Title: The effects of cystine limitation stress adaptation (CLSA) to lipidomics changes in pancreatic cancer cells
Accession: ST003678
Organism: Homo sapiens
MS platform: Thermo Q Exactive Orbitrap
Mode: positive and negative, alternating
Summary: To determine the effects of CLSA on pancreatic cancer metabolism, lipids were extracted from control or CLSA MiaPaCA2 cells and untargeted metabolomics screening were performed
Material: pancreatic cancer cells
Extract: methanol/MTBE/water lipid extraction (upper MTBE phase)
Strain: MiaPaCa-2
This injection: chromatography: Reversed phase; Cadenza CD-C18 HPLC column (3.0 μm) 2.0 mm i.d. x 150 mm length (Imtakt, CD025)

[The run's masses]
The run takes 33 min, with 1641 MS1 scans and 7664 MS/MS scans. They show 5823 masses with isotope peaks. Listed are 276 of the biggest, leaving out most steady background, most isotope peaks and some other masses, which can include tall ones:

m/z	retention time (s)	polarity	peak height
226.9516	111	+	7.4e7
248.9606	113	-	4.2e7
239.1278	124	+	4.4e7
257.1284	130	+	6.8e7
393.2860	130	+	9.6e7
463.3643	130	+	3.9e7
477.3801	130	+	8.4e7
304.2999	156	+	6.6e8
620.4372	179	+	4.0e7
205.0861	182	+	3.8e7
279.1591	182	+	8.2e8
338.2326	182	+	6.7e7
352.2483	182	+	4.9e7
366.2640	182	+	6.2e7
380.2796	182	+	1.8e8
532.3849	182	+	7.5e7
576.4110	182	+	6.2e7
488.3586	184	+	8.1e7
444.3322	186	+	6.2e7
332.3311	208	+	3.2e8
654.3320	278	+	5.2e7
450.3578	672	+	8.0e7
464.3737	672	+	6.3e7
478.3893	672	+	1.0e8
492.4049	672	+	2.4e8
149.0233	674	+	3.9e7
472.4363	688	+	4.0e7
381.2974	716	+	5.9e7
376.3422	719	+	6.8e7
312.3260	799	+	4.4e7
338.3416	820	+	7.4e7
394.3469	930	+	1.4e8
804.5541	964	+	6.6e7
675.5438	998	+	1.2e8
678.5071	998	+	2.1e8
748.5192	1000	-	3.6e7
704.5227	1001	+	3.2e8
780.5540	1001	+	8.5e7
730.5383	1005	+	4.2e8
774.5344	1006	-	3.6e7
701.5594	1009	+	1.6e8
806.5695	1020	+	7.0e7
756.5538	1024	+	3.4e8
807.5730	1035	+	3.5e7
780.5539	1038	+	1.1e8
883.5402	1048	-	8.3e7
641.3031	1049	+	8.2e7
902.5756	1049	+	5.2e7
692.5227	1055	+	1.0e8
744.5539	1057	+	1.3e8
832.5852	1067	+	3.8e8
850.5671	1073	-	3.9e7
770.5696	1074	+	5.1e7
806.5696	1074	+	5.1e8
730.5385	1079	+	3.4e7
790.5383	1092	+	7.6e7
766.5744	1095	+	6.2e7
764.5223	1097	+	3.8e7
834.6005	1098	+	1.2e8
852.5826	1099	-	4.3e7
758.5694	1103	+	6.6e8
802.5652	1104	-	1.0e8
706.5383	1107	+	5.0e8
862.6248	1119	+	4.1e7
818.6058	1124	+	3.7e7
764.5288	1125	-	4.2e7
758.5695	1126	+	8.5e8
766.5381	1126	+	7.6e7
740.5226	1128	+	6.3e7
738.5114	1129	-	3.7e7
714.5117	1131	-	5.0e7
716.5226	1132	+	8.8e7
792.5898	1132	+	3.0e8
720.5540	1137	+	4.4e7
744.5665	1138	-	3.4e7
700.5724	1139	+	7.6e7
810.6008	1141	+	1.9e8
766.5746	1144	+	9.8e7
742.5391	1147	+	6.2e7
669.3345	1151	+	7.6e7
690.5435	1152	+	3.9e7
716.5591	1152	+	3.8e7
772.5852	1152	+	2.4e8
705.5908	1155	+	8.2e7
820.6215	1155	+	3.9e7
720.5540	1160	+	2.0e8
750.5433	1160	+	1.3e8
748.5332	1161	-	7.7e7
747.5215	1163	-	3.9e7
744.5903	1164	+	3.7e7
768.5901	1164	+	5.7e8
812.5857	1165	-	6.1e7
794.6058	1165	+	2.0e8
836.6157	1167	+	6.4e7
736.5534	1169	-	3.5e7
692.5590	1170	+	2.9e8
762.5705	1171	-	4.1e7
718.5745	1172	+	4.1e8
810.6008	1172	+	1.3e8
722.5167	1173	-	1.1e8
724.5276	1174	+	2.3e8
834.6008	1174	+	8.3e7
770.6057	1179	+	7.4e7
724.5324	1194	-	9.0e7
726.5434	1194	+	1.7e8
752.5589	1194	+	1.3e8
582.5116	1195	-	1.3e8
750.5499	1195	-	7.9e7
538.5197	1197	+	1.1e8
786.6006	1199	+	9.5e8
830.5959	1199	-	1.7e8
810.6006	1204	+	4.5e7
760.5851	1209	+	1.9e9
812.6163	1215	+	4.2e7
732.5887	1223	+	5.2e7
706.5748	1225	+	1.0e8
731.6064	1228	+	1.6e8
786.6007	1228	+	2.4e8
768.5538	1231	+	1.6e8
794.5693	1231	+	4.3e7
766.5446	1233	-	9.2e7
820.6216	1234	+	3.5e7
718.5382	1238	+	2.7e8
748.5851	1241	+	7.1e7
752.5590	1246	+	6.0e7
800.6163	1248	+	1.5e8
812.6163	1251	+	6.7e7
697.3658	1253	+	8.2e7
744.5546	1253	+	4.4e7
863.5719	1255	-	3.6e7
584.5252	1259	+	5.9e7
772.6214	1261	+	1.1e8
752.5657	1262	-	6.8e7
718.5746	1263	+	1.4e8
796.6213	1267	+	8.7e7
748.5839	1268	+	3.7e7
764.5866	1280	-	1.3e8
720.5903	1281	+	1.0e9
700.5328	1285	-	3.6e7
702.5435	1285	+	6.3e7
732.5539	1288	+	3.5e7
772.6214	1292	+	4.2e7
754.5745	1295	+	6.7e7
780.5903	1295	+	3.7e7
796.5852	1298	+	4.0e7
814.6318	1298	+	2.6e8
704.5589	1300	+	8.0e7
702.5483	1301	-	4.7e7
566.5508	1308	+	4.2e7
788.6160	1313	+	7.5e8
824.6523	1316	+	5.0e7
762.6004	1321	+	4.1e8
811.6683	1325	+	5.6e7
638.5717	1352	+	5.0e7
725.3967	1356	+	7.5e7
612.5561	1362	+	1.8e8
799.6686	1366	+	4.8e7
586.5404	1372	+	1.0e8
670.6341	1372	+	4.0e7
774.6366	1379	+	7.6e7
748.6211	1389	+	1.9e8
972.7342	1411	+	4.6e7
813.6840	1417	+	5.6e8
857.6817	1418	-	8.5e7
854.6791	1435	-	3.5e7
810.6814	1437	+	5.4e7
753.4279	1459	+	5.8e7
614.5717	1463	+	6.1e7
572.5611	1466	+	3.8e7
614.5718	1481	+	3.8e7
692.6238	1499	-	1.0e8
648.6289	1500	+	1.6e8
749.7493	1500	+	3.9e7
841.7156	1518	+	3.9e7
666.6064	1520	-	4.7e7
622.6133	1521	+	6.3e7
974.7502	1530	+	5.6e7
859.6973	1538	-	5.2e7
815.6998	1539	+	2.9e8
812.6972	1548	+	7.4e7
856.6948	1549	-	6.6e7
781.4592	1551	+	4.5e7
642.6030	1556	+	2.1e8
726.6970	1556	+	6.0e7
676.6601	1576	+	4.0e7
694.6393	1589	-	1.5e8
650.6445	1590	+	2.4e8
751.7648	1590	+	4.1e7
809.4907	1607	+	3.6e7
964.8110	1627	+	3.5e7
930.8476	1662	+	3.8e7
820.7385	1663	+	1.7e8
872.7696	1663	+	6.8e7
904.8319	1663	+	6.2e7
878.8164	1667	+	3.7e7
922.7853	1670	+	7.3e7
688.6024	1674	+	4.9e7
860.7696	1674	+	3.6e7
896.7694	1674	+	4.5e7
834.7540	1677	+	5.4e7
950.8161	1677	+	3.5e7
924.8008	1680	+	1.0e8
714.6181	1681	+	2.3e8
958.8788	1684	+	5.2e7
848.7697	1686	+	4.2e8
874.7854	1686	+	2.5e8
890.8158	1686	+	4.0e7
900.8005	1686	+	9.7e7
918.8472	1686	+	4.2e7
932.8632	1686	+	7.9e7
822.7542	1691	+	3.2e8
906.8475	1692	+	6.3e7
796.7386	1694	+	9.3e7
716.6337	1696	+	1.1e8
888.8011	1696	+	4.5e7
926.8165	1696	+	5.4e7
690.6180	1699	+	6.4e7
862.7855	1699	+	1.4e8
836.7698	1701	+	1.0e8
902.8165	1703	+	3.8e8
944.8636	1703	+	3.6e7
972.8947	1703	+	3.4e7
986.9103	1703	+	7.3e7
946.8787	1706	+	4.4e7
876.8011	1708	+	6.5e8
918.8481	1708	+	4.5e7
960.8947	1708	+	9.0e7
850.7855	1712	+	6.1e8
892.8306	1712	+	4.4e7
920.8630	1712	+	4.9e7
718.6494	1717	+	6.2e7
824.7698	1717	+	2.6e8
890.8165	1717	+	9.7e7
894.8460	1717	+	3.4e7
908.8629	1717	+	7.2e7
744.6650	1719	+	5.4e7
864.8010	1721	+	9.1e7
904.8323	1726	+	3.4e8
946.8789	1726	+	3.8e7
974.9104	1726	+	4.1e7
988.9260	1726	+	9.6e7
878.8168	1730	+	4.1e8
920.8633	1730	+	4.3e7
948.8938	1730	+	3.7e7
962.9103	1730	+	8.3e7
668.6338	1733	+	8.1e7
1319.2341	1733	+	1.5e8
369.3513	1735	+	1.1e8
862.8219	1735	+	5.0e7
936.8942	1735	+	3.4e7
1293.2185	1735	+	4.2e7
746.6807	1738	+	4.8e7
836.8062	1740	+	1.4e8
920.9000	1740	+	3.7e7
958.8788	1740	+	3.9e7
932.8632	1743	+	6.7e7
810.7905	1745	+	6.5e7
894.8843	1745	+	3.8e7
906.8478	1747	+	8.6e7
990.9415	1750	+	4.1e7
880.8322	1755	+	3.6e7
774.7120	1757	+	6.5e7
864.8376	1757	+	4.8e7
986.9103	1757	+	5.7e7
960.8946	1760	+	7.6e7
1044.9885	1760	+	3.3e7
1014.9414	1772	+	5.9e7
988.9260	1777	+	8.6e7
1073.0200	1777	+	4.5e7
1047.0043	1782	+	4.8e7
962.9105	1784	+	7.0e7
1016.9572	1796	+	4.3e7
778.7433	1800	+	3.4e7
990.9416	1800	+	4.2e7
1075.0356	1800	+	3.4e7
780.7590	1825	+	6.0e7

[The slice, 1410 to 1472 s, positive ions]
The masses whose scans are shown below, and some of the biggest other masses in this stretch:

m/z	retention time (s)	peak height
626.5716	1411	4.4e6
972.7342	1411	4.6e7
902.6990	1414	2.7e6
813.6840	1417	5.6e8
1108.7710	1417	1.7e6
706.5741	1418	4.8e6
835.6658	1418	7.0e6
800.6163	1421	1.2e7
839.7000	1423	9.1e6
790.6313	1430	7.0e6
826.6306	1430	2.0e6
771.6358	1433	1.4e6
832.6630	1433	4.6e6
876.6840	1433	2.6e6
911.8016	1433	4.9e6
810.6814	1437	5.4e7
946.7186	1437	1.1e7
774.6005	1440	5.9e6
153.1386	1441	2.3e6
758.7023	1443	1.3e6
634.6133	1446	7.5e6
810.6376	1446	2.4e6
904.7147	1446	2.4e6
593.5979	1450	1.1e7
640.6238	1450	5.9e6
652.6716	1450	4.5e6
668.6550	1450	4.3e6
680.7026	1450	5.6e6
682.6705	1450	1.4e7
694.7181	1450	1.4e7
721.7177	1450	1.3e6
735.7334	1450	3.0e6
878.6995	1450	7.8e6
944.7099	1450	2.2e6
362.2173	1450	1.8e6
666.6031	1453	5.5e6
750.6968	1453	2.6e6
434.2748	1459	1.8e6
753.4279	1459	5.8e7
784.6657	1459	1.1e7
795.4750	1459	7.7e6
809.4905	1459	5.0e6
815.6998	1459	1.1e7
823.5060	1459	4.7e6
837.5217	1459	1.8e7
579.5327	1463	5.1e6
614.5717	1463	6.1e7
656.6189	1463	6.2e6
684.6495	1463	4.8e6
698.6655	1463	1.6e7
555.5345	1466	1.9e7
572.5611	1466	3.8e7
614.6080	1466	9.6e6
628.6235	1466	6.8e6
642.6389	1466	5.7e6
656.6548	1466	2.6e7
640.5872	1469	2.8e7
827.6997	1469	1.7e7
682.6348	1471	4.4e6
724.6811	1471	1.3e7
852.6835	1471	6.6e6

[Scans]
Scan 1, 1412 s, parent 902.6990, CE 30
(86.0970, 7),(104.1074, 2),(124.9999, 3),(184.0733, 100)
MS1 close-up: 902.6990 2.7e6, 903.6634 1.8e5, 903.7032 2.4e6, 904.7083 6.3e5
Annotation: Likely formula C54H96NO7P ([M+H]+, ion C54H97NO7P+). Confidence 0.84.
Peak assignments: 86.0970 = C5H12N+; 184.0733 = C5H15NO4P+

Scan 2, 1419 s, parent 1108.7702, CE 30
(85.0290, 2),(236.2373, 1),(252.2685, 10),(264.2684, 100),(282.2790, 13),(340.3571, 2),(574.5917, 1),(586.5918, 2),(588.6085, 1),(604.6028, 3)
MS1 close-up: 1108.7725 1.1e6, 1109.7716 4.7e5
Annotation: Likely formula C58H109NO18 ([M+H]+, ion C58H110NO18+). Confidence 0.96.
Possible structures for C58H109NO18 [M+H]+ (probability): CCCCCCCCCCCCCC=CC(O)C(COC1OC(CO)C(OC2OC(CO)C(OC3OC(CO)C(O)C(O)C3O)C(O)C2O)C(O)C1O)NC(=O)CCCCCCCCCCCCCCCCCCCCC, p=23%; iGb3Cer d18:1/22:0, CCCCCCCCCCCCCC=CC(O)C(COC1OC(CO)C(OC2OC(CO)C(O)C(OC3OC(CO)C(O)C(O)C3O)C2O)C(O)C1O)NC(=O)CCCCCCCCCCCCCCCCCCCCC, p=11%; CCCCCCCCCCCCCC=CC(O)C(COC1OC(COC2OC(CO)C(OC3OC(CO)C(O)C(O)C3O)C(O)C2O)C(O)C(O)C1O)NC(=O)CCCCCCCCCCCCCCCCCCCCC, p=4%; other, p=62%
Peak assignments: 252.2685 = C17H34N+; 264.2684 = C18H34N+; 282.2790 = C18H36NO+

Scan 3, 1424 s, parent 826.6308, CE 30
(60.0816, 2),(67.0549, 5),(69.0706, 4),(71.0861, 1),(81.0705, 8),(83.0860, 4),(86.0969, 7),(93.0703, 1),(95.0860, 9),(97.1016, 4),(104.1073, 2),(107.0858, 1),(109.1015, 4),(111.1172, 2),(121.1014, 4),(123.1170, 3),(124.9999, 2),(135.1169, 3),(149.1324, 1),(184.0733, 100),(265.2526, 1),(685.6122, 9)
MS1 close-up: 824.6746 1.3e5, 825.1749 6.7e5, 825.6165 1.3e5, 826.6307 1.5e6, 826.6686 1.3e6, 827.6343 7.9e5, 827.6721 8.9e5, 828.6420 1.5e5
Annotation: Tentative composition C47H89NO8P+. Confidence 0.87.
Peak assignments: 67.0549 = C5H7+; 69.0706 = C5H9+; 81.0705 = C6H9+; 83.0860 = C6H11+; 86.0969 = C5H12N+; 95.0860 = C7H11+; 109.1015 = C8H13+; 184.0733 = C5H15NO4P+; 685.6122 = C45H81O4+

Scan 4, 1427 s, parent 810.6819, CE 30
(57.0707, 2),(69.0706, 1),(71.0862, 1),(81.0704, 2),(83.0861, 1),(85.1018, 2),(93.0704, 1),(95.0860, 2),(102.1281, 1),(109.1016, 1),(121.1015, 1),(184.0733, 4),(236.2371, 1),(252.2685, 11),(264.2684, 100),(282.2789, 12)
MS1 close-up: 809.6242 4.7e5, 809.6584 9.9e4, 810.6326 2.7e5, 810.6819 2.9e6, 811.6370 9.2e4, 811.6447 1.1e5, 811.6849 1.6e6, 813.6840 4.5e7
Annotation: hexosylceramide; HexCer 18:1;O2/24:1; C48H91NO8; [M+H]+.
Peak assignments: 252.2685 = C17H34N+; 264.2684 = C18H34N+; 282.2789 = C18H36NO+

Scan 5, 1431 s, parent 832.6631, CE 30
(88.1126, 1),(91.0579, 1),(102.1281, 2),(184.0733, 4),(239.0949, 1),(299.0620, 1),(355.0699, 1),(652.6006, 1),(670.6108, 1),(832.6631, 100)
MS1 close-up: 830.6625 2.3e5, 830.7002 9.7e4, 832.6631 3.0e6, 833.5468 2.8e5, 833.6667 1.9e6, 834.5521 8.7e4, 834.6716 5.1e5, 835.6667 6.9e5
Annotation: Appears at about the same time as scan 4, and together they fit one molecule, C48H91NO8, as [M+H]+ there and [M+Na]+ here. From this scan alone: Losses from the precursor: C6H10O5 to 670.6108, C6H12O6 to 652.6006. Small ions: 102.1281 C6H16N+, 88.1126 C5H14N+.

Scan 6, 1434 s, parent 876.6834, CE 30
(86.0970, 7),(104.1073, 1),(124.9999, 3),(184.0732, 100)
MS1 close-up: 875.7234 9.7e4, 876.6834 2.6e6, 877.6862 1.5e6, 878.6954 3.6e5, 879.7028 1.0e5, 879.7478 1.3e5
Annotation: Probably PC O-44:6, C52H94NO7P, as [M+H]+. Confidence 0.88.
Peak assignments: 86.0970 = C5H12N+; 184.0732 = C5H15NO4P+

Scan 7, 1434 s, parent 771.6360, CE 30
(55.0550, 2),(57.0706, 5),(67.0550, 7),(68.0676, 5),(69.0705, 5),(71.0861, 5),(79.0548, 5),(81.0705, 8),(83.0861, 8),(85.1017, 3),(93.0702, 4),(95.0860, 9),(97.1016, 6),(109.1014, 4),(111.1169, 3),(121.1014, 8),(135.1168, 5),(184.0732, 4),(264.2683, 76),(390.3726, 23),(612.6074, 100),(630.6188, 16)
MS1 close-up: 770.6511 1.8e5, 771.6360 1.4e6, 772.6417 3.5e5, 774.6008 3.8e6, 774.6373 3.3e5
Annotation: Losses from the precursor: C2H8NO4P to 630.6188. Small ions: 121.1014 C9H13+, 97.1016 C7H13+, 95.0860 C7H11+, 83.0861 C6H11+, 81.0705 C6H9+, 69.0705 C5H9+, 67.0550 C5H7+.

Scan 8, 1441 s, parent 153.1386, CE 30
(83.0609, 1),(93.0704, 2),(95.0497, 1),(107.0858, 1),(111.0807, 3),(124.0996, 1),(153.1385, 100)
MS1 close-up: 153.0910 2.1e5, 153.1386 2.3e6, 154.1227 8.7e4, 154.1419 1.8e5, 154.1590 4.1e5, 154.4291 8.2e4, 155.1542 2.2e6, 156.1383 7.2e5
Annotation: Tentative composition C9H17N2+. Confidence 0.83.
Peak assignments: 83.0609 = C4H7N2+ (C5H10 lost); 93.0704 = C7H9+ (C2H8N2 lost); 107.0858 = C8H11+ (CH6N2 lost); 153.1385 = precursor

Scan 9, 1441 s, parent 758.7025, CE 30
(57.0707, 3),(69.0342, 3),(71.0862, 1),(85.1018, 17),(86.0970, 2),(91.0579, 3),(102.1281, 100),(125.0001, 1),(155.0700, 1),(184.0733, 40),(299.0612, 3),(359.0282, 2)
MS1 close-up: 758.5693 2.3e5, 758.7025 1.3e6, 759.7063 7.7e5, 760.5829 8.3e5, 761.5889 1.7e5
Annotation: Small ions: 102.1281 C6H16N+, 85.1018 C6H13+.

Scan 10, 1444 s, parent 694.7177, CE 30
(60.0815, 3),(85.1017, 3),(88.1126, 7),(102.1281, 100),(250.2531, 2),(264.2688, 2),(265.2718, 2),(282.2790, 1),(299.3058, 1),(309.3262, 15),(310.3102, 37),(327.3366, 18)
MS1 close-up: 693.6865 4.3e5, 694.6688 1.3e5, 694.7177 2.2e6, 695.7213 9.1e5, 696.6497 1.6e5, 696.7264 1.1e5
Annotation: Formula candidates: C44H92N3O2+ 0.84. Under C44H92N3O2+: fragments: 327.3366 C20H43N2O+, 310.3102 C20H40NO+, 309.3262 C20H41N2+, 102.1281 C6H16N+, 88.1126 C5H14N+.

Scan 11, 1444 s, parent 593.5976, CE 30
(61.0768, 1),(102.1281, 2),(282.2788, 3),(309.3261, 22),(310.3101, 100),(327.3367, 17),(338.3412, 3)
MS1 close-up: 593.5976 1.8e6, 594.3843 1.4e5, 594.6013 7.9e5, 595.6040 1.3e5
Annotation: [M+H]+ of C38H76N2O2; probably CCCCCCCCCCCCCCCCCC(=O)NCCNC(=O)CCCCCCCCCCCCCCCCC or a near isomer. Confidence 0.75.
Peak assignments: 309.3261 = C20H41N2+; 310.3101 = C20H40NO+; 327.3367 = C20H43N2O+

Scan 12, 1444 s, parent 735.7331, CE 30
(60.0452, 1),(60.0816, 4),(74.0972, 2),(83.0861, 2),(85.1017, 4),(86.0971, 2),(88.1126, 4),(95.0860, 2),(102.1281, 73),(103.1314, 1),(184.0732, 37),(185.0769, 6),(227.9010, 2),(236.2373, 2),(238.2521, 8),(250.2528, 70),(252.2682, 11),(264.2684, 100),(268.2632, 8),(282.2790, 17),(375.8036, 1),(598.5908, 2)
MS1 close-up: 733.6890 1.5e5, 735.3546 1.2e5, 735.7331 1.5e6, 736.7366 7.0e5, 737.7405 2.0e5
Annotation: Small ions: 102.1281 C6H16N+. Formula candidates: C47H95N2O3+ 0.43.

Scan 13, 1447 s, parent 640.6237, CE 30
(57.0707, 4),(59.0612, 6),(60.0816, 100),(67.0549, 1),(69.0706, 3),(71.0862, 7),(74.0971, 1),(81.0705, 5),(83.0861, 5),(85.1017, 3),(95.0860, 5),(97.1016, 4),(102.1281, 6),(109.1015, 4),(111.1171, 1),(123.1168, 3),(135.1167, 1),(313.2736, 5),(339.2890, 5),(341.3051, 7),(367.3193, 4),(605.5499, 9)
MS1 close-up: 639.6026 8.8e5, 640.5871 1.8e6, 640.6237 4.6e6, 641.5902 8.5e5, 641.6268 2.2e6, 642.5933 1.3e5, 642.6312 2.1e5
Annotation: Formula candidates: C40H82NO4+ 0.85. Under C40H82NO4+: fragments: 341.3051 C21H41O3+, 339.2890 C21H39O3+, 313.2736 C19H37O3+, 95.0860 C7H11+, 83.0861 C6H11+, 81.0705 C6H9+, 71.0862 C5H11+, 57.0707 C4H9+.

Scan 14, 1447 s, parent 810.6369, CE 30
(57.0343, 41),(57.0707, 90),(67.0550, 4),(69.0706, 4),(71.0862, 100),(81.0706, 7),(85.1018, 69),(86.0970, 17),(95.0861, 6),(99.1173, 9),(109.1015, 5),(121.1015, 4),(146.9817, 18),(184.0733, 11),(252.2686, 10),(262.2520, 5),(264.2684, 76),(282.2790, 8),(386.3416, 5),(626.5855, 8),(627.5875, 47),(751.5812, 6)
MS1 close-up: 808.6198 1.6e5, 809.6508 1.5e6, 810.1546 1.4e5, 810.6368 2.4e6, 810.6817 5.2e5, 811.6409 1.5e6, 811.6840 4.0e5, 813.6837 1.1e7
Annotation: Tentative composition C47H89NO7P+. This spectrum alone may not be enough to confirm it. Confidence 0.60.
Peak assignments: 57.0343 = C3H5O+; 57.0707 = C4H9+; 67.0550 = C5H7+; 69.0706 = C5H9+; 71.0862 = C5H11+; 81.0706 = C6H9+; 85.1018 = C6H13+; 86.0970 = C5H12N+; 95.0861 = C7H11+; 99.1173 = C7H15+; 109.1015 = C8H13+; 184.0733 = C5H15NO4P+; 252.2686 = C17H34N+; 262.2520 = C18H32N+; 264.2684 = C18H34N+; 282.2790 = C18H36NO+; 386.3416 = C26H44NO+

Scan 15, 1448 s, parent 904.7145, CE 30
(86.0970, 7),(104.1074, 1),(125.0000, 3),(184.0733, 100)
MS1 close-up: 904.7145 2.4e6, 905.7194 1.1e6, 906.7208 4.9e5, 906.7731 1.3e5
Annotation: Likely formula C54H98NO7P ([M+H]+, ion C54H99NO7P+). Confidence 0.88.
Peak assignments: 86.0970 = C5H12N+; 184.0733 = C5H15NO4P+

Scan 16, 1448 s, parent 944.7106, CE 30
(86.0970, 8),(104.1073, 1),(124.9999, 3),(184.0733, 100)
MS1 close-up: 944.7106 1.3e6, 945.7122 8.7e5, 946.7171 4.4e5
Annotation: Likely formula C56H98NO8P ([M+H]+, ion C56H99NO8P+). Confidence 0.90. Likely class: Glycerophospholipids.
Peak assignments: 86.0970 = C5H12N+; 184.0733 = C5H15NO4P+

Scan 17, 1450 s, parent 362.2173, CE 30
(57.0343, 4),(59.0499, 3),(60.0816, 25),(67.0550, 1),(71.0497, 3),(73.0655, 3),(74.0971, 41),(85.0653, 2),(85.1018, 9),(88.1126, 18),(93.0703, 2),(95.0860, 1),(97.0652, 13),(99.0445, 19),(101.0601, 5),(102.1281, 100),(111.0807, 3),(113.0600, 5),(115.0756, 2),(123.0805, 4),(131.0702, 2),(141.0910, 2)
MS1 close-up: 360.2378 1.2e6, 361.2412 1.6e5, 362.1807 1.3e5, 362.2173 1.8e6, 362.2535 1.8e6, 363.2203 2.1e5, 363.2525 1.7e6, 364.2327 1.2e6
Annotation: Tentative composition C17H32NO7+. Confidence 0.88. The spectrum may be mixed.
Peak assignments: 85.1018 = C6H13+; 97.0652 = C6H9O+; 99.0445 = C5H7O2+; 101.0601 = C5H9O2+; 113.0600 = C6H9O2+

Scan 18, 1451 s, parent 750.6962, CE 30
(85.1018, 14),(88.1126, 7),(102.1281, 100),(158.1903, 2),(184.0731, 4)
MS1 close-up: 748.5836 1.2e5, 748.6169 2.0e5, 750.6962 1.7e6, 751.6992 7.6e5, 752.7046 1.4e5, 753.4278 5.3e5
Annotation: Tentative composition C47H92NO5+. Confidence 0.79.
Peak assignments: 85.1018 = C6H13+

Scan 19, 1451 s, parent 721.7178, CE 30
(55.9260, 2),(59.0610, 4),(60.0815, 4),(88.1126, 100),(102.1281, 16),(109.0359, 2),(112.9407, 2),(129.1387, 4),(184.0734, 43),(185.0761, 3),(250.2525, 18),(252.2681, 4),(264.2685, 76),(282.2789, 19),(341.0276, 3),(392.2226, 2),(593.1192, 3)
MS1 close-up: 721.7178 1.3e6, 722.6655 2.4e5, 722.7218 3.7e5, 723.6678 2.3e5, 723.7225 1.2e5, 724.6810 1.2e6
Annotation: Small ions: 102.1281 C6H16N+, 88.1126 C5H14N+.

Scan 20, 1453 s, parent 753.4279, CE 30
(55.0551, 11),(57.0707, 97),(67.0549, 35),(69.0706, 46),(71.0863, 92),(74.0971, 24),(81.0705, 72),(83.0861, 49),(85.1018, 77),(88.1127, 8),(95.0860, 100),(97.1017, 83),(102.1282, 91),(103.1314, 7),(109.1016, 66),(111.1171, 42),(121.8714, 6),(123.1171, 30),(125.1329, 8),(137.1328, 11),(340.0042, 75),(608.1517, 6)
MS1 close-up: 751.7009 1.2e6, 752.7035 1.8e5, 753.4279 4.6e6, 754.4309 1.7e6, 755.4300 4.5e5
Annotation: Small ions: 137.1328 C10H17+, 125.1329 C9H17+, 123.1171 C9H15+, 111.1171 C8H15+, 109.1016 C8H13+, 102.1282 C6H16N+, 97.1017 C7H13+, 95.0860 C7H11+, 88.1127 C5H14N+, 85.1018 C6H13+, 83.0861 C6H11+, 81.0705 C6H9+, 74.0971 C4H12N+, 71.0863 C5H11+, 69.0706 C5H9+, 67.0549 C5H7+.

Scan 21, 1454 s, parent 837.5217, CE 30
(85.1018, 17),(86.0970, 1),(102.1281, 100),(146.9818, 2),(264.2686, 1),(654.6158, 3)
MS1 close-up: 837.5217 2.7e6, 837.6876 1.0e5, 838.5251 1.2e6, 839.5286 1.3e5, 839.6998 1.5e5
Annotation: Small ions: 102.1281 C6H16N+, 85.1018 C6H13+.

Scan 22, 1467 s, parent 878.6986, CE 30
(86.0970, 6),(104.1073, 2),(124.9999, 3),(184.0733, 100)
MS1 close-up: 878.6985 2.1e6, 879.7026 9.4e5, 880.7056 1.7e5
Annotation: [M+H]+ of PC O-44:5, C52H96NO7P. Confidence 0.98.
Peak assignments: 86.0970 = C5H12N+; 184.0733 = C5H15NO4P+

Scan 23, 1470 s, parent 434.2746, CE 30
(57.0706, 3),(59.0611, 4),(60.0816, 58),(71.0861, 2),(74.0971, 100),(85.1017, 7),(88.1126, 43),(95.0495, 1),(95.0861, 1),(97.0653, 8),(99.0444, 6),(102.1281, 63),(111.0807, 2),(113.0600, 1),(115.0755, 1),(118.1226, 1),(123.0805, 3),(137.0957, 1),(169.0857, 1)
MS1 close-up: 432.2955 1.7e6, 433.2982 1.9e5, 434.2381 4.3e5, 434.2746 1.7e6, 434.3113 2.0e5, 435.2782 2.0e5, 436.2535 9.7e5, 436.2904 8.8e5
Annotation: Formula candidates: C21H40NO8+ 0.89. Under C21H40NO8+: assigned product ions: 99.0444 C5H7O2+, 97.0653 C6H9O+, 85.1017 C6H13+.

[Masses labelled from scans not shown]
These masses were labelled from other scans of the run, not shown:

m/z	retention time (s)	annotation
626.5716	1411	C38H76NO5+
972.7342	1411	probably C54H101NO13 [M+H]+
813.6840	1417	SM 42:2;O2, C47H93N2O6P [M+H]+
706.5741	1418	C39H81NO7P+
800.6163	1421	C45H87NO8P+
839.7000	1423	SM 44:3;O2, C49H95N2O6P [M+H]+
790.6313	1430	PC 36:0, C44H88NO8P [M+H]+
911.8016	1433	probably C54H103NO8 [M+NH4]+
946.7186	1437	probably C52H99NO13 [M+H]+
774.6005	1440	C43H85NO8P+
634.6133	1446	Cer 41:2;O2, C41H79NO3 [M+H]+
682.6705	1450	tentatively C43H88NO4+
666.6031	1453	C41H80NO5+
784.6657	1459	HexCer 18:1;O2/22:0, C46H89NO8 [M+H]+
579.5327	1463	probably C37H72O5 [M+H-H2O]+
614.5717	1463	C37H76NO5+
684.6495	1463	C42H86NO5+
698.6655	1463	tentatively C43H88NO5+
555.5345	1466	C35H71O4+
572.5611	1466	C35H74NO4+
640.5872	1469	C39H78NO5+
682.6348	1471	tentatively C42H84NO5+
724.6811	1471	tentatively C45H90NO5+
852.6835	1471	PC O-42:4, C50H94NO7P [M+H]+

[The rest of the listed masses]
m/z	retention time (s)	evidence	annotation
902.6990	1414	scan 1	probably C54H96NO7P [M+H]+
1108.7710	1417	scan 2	probably C58H109NO18 [M+H]+
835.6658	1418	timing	probably [M+Na]+ of the molecule that gives 813.6840 (SM 42:2;O2)
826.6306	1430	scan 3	tentatively C47H89NO8P+
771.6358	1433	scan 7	unknown
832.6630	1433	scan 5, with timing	probably [M+Na]+ of the molecule that gives 810.6814 (HexCer 18:1;O2/24:1)
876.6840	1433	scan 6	likely PC O-44:6, C52H94NO7P [M+H]+
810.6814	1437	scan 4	HexCer 18:1;O2/24:1, C48H91NO8 [M+H]+
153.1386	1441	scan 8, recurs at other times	tentatively C9H17N2+ (perhaps background, or a peak's tail)
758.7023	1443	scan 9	unknown
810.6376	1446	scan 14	tentatively C47H89NO7P+
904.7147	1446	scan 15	probably C54H98NO7P [M+H]+
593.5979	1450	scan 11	likely CCCCCCCCCCCCCCCCCC(=O)NCCNC(=O)CCCCCCCCCCCCCCCCC or an isomer, C38H76N2O2 [M+H]+, usually a lab contaminant
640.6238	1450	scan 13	unknown
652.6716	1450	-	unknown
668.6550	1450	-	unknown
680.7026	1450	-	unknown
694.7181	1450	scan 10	unknown
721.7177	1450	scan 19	unknown
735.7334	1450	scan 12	unknown
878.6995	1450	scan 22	PC O-44:5, C52H96NO7P [M+H]+
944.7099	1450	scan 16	probably C56H98NO8P [M+H]+
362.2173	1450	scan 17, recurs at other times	tentatively C17H32NO7+ (the spectrum may be mixed) (perhaps background, or a peak's tail)
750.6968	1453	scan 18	tentatively C47H92NO5+
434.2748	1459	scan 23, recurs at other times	unknown (perhaps background, or a peak's tail)
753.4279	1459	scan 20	unknown
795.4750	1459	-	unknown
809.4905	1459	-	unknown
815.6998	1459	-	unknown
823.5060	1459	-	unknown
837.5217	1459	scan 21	unknown
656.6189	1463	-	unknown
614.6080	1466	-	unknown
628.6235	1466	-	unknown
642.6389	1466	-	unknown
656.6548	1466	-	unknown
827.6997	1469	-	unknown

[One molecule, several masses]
- At 1417 s, 2 masses probably come from one molecule, SM 42:2;O2 (C47H93N2O6P): 813.6840 [M+H]+ and 835.6658 [M+Na]+.
- At 1437 s, 2 masses probably come from one molecule, HexCer 18:1;O2/24:1 (C48H91NO8): 810.6814 [M+H]+ and 832.6630 [M+Na]+.